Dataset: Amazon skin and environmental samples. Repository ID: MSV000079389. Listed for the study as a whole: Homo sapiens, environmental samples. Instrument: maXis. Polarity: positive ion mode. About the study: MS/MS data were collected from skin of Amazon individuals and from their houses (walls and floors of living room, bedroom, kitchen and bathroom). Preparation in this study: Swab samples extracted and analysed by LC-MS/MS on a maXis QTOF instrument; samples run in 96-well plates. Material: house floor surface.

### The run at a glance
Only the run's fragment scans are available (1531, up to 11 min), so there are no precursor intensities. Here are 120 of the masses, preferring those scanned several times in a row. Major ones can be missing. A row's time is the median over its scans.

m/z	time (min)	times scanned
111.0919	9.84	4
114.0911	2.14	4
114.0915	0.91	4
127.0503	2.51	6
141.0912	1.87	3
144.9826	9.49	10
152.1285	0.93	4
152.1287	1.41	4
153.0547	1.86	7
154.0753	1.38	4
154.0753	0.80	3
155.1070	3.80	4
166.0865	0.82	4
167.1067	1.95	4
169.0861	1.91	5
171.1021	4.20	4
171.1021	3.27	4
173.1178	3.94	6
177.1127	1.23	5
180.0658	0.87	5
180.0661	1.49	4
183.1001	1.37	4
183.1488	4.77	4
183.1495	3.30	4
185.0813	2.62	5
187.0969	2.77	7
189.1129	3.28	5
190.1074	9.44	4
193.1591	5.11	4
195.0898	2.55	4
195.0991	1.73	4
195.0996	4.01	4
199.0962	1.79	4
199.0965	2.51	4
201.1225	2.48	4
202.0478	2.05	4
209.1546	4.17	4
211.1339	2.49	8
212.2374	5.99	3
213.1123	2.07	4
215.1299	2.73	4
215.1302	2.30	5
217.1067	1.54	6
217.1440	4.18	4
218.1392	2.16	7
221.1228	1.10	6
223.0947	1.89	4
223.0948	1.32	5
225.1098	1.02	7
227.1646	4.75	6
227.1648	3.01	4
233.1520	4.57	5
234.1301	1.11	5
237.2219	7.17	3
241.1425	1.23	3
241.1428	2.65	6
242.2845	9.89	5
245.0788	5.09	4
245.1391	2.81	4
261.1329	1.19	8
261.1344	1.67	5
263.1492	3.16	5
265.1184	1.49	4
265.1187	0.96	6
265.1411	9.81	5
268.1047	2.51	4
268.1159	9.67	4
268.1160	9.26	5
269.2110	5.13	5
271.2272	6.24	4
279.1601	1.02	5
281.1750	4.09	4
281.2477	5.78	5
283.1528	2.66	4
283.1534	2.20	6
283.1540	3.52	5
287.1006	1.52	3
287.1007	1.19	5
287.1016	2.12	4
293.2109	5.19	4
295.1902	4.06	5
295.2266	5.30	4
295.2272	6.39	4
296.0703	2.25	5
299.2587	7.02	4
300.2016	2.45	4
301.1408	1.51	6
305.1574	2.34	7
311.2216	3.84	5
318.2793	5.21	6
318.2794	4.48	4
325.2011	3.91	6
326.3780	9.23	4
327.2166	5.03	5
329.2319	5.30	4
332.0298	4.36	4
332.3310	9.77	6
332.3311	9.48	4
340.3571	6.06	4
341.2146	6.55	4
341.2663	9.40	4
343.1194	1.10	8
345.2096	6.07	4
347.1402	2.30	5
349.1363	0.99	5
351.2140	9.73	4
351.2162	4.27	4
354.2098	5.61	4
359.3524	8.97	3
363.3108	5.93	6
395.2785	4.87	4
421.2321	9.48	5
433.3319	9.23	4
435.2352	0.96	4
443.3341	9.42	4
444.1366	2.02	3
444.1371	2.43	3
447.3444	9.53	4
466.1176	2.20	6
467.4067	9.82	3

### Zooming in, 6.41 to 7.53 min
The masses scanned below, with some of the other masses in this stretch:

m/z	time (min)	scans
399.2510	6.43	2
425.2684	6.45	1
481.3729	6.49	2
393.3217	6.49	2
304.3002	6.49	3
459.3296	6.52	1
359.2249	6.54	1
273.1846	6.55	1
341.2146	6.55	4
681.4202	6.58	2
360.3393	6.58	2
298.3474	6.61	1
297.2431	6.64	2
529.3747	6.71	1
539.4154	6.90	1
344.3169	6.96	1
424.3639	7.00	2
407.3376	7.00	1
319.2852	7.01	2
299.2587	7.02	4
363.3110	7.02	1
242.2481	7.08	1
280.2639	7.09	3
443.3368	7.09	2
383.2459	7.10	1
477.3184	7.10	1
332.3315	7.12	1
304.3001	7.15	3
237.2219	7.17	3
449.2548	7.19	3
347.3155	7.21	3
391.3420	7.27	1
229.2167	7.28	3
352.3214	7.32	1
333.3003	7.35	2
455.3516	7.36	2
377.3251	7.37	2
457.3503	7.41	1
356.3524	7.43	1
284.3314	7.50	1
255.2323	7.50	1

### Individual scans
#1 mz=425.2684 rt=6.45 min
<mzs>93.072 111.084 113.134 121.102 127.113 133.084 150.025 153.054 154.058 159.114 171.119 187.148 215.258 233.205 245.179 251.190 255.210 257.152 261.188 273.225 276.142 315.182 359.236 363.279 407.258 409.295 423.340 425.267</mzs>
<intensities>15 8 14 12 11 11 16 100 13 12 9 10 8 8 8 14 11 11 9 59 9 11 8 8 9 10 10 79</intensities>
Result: Ion formula probably C27H37O4+.

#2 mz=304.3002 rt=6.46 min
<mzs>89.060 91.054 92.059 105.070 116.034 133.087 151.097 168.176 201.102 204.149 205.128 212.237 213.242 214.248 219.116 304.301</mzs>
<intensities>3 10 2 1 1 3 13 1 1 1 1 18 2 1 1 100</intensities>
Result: Ion formula C21H38N+; adduct and structure open. Class: Benzene and substituted derivatives.
Assigned peaks: m/z 304.301 C21H38N+ precursor | m/z 212.237 C14H30N+ (loss of C7H8) | m/z 168.176 C11H22N+ | m/z 105.070 C8H9+ | m/z 91.054 C7H7+

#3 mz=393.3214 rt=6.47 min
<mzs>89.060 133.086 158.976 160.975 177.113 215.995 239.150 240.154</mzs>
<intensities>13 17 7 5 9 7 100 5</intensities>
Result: C21H45O6+; most likely C21H44O6 as [M+H]+. No structure assigned. Class: Organooxygen compounds.
Assigned peaks: m/z 239.150 C10H23O6+
Chance of each structure for C21H44O6 [M+H]+: 2-[2-[2-[2-(2-undecoxyethoxy)ethoxy]ethoxy]ethoxy]ethanol, CCCCCCCCCCCOCCOCCOCCOCCOCCO: 0.18 | CCCCCCCCCC(C)OCCOCCOCCOCCOCCO: 0.12 | other: 0.70

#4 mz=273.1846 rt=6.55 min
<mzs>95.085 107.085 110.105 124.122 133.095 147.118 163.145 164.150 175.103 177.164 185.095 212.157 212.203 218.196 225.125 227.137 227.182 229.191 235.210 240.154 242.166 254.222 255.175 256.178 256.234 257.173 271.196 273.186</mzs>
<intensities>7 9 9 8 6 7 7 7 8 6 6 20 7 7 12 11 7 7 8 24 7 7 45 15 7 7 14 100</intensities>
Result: Tentatively Galaxolidone, CC1COC(=O)c2cc3c(cc21)C(C)(C)C(C)C3(C)C (C18H24O2, [M+H]+).

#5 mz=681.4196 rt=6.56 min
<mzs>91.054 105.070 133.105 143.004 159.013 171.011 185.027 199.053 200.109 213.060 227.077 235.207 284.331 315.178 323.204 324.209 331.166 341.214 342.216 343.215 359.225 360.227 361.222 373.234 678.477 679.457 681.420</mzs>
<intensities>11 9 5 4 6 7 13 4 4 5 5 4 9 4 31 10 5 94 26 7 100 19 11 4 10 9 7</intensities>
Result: Possibly a dimer of the ion at 341.214. Low-mass fragments fit 105.070 C8H9+, 91.054 C7H7+. No confident formula. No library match.

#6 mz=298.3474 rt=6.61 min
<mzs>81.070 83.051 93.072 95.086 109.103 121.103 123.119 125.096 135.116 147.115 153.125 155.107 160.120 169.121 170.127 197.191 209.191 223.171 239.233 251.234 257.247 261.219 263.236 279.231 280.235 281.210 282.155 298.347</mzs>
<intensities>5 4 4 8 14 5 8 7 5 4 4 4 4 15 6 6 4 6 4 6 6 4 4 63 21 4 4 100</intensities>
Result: Ion formula probably C20H44N+.

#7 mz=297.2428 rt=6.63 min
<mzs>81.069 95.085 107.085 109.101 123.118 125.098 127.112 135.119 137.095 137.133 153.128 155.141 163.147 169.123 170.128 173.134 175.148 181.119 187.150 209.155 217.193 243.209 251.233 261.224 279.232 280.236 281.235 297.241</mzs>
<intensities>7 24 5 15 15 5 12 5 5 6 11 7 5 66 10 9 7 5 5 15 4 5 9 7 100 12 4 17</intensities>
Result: Ion formula C18H33O3+; adduct and structure open.
Assigned peaks: m/z 297.241 C18H33O3+ precursor | m/z 279.232 C18H31O2+ (loss of H2O) | m/z 209.155 C13H21O2+ (loss of C5H12O) | m/z 169.123 C10H17O2+ | m/z 163.147 C12H19+ | m/z 153.128 C10H17O+ | m/z 137.133 C10H17+ | m/z 127.112 C8H15O+ | m/z 123.118 C9H15+ | m/z 109.101 C8H13+ | m/z 107.085 C8H11+ | m/z 95.085 C7H11+ | m/z 81.069 C6H9+

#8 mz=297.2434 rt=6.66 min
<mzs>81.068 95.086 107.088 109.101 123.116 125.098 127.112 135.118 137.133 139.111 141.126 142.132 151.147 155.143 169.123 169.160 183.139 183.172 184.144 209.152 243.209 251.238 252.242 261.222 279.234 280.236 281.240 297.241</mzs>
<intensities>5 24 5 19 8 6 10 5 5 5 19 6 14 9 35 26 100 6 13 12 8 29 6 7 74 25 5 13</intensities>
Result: Ion formula C18H33O3+; adduct and structure open.
Assigned peaks: m/z 297.241 C18H33O3+ precursor | m/z 261.222 C18H29O+ (loss of 2 H2O) | m/z 251.238 C17H31O+ (loss of CH2O2) | m/z 183.139 C11H19O2+ | m/z 169.123 C10H17O2+ | m/z 155.143 C10H19O+ | m/z 141.126 C9H17O+ | m/z 139.111 C9H15O+ | m/z 137.133 C10H17+ | m/z 127.112 C8H15O+ | m/z 123.116 C9H15+ | m/z 109.101 C8H13+ | m/z 95.086 C7H11+

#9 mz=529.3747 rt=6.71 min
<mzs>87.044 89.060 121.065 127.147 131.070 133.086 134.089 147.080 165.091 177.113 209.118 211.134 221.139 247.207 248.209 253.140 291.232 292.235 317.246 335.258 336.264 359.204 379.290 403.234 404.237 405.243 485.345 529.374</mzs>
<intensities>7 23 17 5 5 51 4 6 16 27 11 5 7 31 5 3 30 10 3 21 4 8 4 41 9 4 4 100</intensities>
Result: C29H53O8+; most likely C29H52O8 as [M+H]+. No structure assigned.
Assigned peaks: m/z 529.374 C29H53O8+ precursor | m/z 485.345 C27H49O7+ (loss of C2H4O) | m/z 403.234 C20H35O8+ | m/z 359.204 C18H31O7+ | m/z 335.258 C21H35O3+ | m/z 291.232 C19H31O2+ | m/z 247.207 C17H27O+ | m/z 209.118 C12H17O3+ | m/z 165.091 C10H13O2+ | m/z 147.080 C10H11O+ | m/z 131.070 C6H11O3+ | m/z 127.147 C9H19+ | m/z 121.065 C8H9O+ | m/z 87.044 C4H7O2+
Chance of each structure for C29H52O8 [M+H]+: CCCCCCC(C)(C)c1ccc(OCCOCCOCCOCCOCCOCCOCCO)cc1: 0.09 | CCCCCCCCCc1ccc(OCCOCCOCCOCCOCCOCCOCCO)cc1: 0.08 | other: 0.83

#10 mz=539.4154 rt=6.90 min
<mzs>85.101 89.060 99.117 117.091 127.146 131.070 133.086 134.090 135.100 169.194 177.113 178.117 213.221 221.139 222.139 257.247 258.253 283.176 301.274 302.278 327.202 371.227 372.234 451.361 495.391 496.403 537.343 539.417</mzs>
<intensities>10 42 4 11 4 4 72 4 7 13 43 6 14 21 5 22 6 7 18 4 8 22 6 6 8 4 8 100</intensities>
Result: C28H59O9+; most likely C28H58O9 as [M+H]+. No structure assigned. Class: Organooxygen compounds.
Assigned peaks: m/z 539.417 C28H59O9+ precursor | m/z 495.391 C26H55O8+ (loss of C2H4O) | m/z 451.361 C24H51O7+ (loss of C4H8O2) | m/z 371.227 C16H35O9+ | m/z 327.202 C14H31O8+ | m/z 301.274 C18H37O3+ | m/z 283.176 C12H27O7+ | m/z 257.247 C16H33O2+ | m/z 221.139 C10H21O5+ | m/z 213.221 C14H29O+ | m/z 177.113 C8H17O4+ | m/z 133.086 C6H13O3+ | m/z 131.070 C6H11O3+ | m/z 117.091 C6H13O2+ | m/z 99.117 C7H15+ | m/z 89.060 C4H9O2+ | m/z 85.101 C6H13+
Chance of each structure for C28H58O9 [M+H]+: Octaethylene glycol monododecyl ether, CCCCCCCCCCCCOCCOCCOCCOCCOCCOCCOCCOCCO: 0.50 | other: 0.50

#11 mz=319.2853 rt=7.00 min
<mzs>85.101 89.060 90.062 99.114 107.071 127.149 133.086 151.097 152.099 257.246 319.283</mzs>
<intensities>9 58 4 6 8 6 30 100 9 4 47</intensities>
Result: Tentative: Triethylene Glycol Monododecyl Ether (C18H38O4, [M+H]+), CCCCCCCCCCCCOCCOCCOCCO, or a close isomer. Branching and double-bond position are not determined by this spectrum.
Assigned peaks: m/z 319.283 C18H39O4+ precursor | m/z 151.097 C6H15O4+ | m/z 107.071 C4H11O3+ | m/z 85.101 C6H13+

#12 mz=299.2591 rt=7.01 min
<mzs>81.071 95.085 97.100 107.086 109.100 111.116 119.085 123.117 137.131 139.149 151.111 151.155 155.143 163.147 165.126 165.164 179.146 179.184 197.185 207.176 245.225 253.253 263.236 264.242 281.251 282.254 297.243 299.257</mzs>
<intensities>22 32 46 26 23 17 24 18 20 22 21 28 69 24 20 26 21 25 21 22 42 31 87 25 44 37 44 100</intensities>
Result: Ion formula probably C18H35O3+.
Assigned peaks: m/z 299.257 C18H35O3+ precursor | m/z 263.236 C18H31O+ (loss of 2 H2O) | m/z 253.253 C17H33O+ (loss of CH2O2) | m/z 245.225 C18H29+ (loss of 3 H2O) | m/z 165.164 C12H21+ | m/z 163.147 C12H19+ | m/z 155.143 C10H19O+ | m/z 139.149 C10H19+ | m/z 123.117 C9H15+ | m/z 119.085 C9H11+ | m/z 111.116 C8H15+ | m/z 107.086 C8H11+ | m/z 97.100 C7H13+ | m/z 95.085 C7H11+ | m/z 81.071 C6H9+

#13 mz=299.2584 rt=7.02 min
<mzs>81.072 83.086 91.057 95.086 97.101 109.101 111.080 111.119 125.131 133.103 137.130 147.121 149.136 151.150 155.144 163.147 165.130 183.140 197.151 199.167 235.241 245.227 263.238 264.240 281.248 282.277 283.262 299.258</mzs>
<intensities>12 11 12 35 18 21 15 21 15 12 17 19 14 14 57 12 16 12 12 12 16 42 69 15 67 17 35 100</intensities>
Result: Ion formula C18H35O3+; adduct and structure open.
Assigned peaks: m/z 299.258 C18H35O3+ precursor | m/z 281.248 C18H33O2+ (loss of H2O) | m/z 263.238 C18H31O+ (loss of 2 H2O) | m/z 245.227 C18H29+ (loss of 3 H2O) | m/z 235.241 C17H31+ (loss of CH2O2 + H2O) | m/z 155.144 C10H19O+ | m/z 111.080 C7H11O+ | m/z 109.101 C8H13+ | m/z 97.101 C7H13+ | m/z 95.086 C7H11+ | m/z 83.086 C6H11+
Chance of each structure for C18H34O3 [M+H]+: FA 18:1+1O, CCCCCCCCC1OC1CCCCCCCC(=O)O: 0.24 | 12-Oxooctadecanoic acid, CCCCCCC(=O)CCCCCCCCCCC(=O)O: 0.04 | other: 0.72

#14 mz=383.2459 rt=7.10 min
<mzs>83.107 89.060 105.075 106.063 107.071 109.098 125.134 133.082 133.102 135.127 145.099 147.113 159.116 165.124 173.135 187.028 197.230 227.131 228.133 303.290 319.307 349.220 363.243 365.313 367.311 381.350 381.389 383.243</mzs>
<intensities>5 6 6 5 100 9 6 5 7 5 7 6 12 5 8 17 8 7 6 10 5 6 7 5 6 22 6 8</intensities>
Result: Mass differences fit SO3 to 303.290. Low-mass fragments fit 159.116 C12H15+, 133.102 C10H13+, 107.071 C4H11O3+, 89.060 C4H9O2+. No confident formula. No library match.

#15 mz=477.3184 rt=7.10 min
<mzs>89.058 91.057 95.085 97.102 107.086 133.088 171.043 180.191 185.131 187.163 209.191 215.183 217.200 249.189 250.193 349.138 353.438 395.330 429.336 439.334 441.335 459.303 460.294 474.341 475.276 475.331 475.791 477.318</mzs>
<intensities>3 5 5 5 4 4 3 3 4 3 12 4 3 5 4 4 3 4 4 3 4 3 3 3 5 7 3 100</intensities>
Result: Low-mass fragments fit 107.086 C8H11+. No confident formula. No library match.

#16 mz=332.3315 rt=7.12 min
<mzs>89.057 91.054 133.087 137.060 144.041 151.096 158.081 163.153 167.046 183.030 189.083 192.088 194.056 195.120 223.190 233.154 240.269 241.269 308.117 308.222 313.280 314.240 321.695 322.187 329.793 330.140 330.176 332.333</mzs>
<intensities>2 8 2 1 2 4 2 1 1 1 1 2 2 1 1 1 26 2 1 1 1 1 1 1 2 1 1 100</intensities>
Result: [M]+ of C23H42N; a weak lead is Benzyl-dimethyl-tetradecylammonium, CCCCCCCCCCCCCC[N+](C)(C)Cc1ccccc1 or something close to it. Class: Benzene and substituted derivatives.
Assigned peaks: m/z 332.333 C23H42N+ precursor | m/z 240.269 C16H34N+ (loss of C7H8) | m/z 91.054 C7H7+

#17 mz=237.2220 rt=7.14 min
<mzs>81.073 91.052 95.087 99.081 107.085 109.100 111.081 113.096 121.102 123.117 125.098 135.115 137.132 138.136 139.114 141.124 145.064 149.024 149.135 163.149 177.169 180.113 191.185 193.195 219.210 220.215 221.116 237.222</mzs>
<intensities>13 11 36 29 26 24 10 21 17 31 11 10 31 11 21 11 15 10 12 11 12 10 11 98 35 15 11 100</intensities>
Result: C16H29O+; most likely C16H28O as [M+H]+. No structure assigned.
Assigned peaks: m/z 237.222 C16H29O+ precursor | m/z 219.210 C16H27+ (loss of H2O) | m/z 193.195 C14H25+ (loss of C2H4O) | m/z 137.132 C10H17+ | m/z 123.117 C9H15+ | m/z 113.096 C7H13O+ | m/z 111.081 C7H11O+ | m/z 109.100 C8H13+ | m/z 107.085 C8H11+ | m/z 99.081 C6H11O+

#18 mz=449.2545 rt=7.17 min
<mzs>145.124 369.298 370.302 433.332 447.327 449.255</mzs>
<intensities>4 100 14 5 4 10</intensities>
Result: Ion formula probably C20H42NaO7S+. This scan alone may not settle the call.
Assigned peaks: m/z 449.255 C20H42NaO7S+ precursor | m/z 369.298 C20H42NaO4+ (loss of SO3)
Chance of each structure for C20H42O7S [M+Na]+: 2-[2-(2-tetradecoxyethoxy)ethoxy]ethyl hydrogen sulfate, CCCCCCCCCCCCCCOCCOCCOCCOS(=O)(=O)O: 0.24 | other: 0.76

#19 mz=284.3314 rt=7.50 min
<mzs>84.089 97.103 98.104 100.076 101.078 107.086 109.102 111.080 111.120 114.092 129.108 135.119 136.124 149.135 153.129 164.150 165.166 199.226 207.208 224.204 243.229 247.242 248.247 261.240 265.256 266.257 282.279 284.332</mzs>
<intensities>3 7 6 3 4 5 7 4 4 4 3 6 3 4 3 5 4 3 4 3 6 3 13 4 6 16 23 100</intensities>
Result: No confident formula. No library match.

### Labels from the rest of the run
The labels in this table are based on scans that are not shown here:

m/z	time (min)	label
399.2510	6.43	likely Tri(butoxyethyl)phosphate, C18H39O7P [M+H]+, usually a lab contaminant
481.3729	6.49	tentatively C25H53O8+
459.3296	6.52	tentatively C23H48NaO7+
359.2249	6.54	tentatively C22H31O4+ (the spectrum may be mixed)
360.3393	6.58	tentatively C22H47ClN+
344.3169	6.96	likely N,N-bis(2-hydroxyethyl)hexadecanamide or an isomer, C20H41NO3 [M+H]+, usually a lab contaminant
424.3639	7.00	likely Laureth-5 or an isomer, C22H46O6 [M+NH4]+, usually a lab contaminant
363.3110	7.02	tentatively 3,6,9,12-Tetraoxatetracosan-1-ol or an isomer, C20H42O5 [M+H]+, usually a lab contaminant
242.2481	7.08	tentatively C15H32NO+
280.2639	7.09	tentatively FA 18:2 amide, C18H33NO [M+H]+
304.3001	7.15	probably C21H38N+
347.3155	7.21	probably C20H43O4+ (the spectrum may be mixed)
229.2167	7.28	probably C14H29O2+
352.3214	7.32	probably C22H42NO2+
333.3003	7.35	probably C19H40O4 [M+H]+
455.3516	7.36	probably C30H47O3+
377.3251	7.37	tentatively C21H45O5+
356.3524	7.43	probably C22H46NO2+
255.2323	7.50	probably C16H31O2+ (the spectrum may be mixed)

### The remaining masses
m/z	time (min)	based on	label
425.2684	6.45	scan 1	tentatively C27H37O4+
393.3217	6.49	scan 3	probably C21H44O6 [M+H]+
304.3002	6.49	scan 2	C21H38N+
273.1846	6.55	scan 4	tentatively Galaxolidone, C18H24O2 [M+H]+, usually a lab contaminant
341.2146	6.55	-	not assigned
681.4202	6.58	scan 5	not assigned
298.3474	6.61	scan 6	tentatively C20H44N+
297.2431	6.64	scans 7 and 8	C18H33O3+
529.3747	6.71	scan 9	probably C29H52O8 [M+H]+
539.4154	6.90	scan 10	probably C28H58O9 [M+H]+
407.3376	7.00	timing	probably [M+H]+ of the molecule that gives 424.3639 (likely Laureth-5 or an isomer), usually a lab contaminant
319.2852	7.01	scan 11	tentatively Triethylene Glycol Monododecyl Ether or an isomer, C18H38O4 [M+H]+, usually a lab contaminant
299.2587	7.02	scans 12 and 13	tentatively C18H35O3+
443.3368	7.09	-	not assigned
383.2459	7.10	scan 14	not assigned
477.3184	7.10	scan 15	not assigned
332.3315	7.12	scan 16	tentatively Benzyl-dimethyl-tetradecylammonium or an isomer, C23H42N [M]+, usually a lab contaminant
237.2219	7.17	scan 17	probably C16H28O [M+H]+
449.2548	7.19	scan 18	tentatively C20H42NaO7S+
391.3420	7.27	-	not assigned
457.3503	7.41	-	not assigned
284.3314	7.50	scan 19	not assigned

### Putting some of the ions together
- At 7.00 min, 2 masses probably come from one molecule, likely Laureth-5 or an isomer (C22H46O6), usually a lab contaminant: 424.3639 [M+NH4]+ and 407.3376 [M+H]+.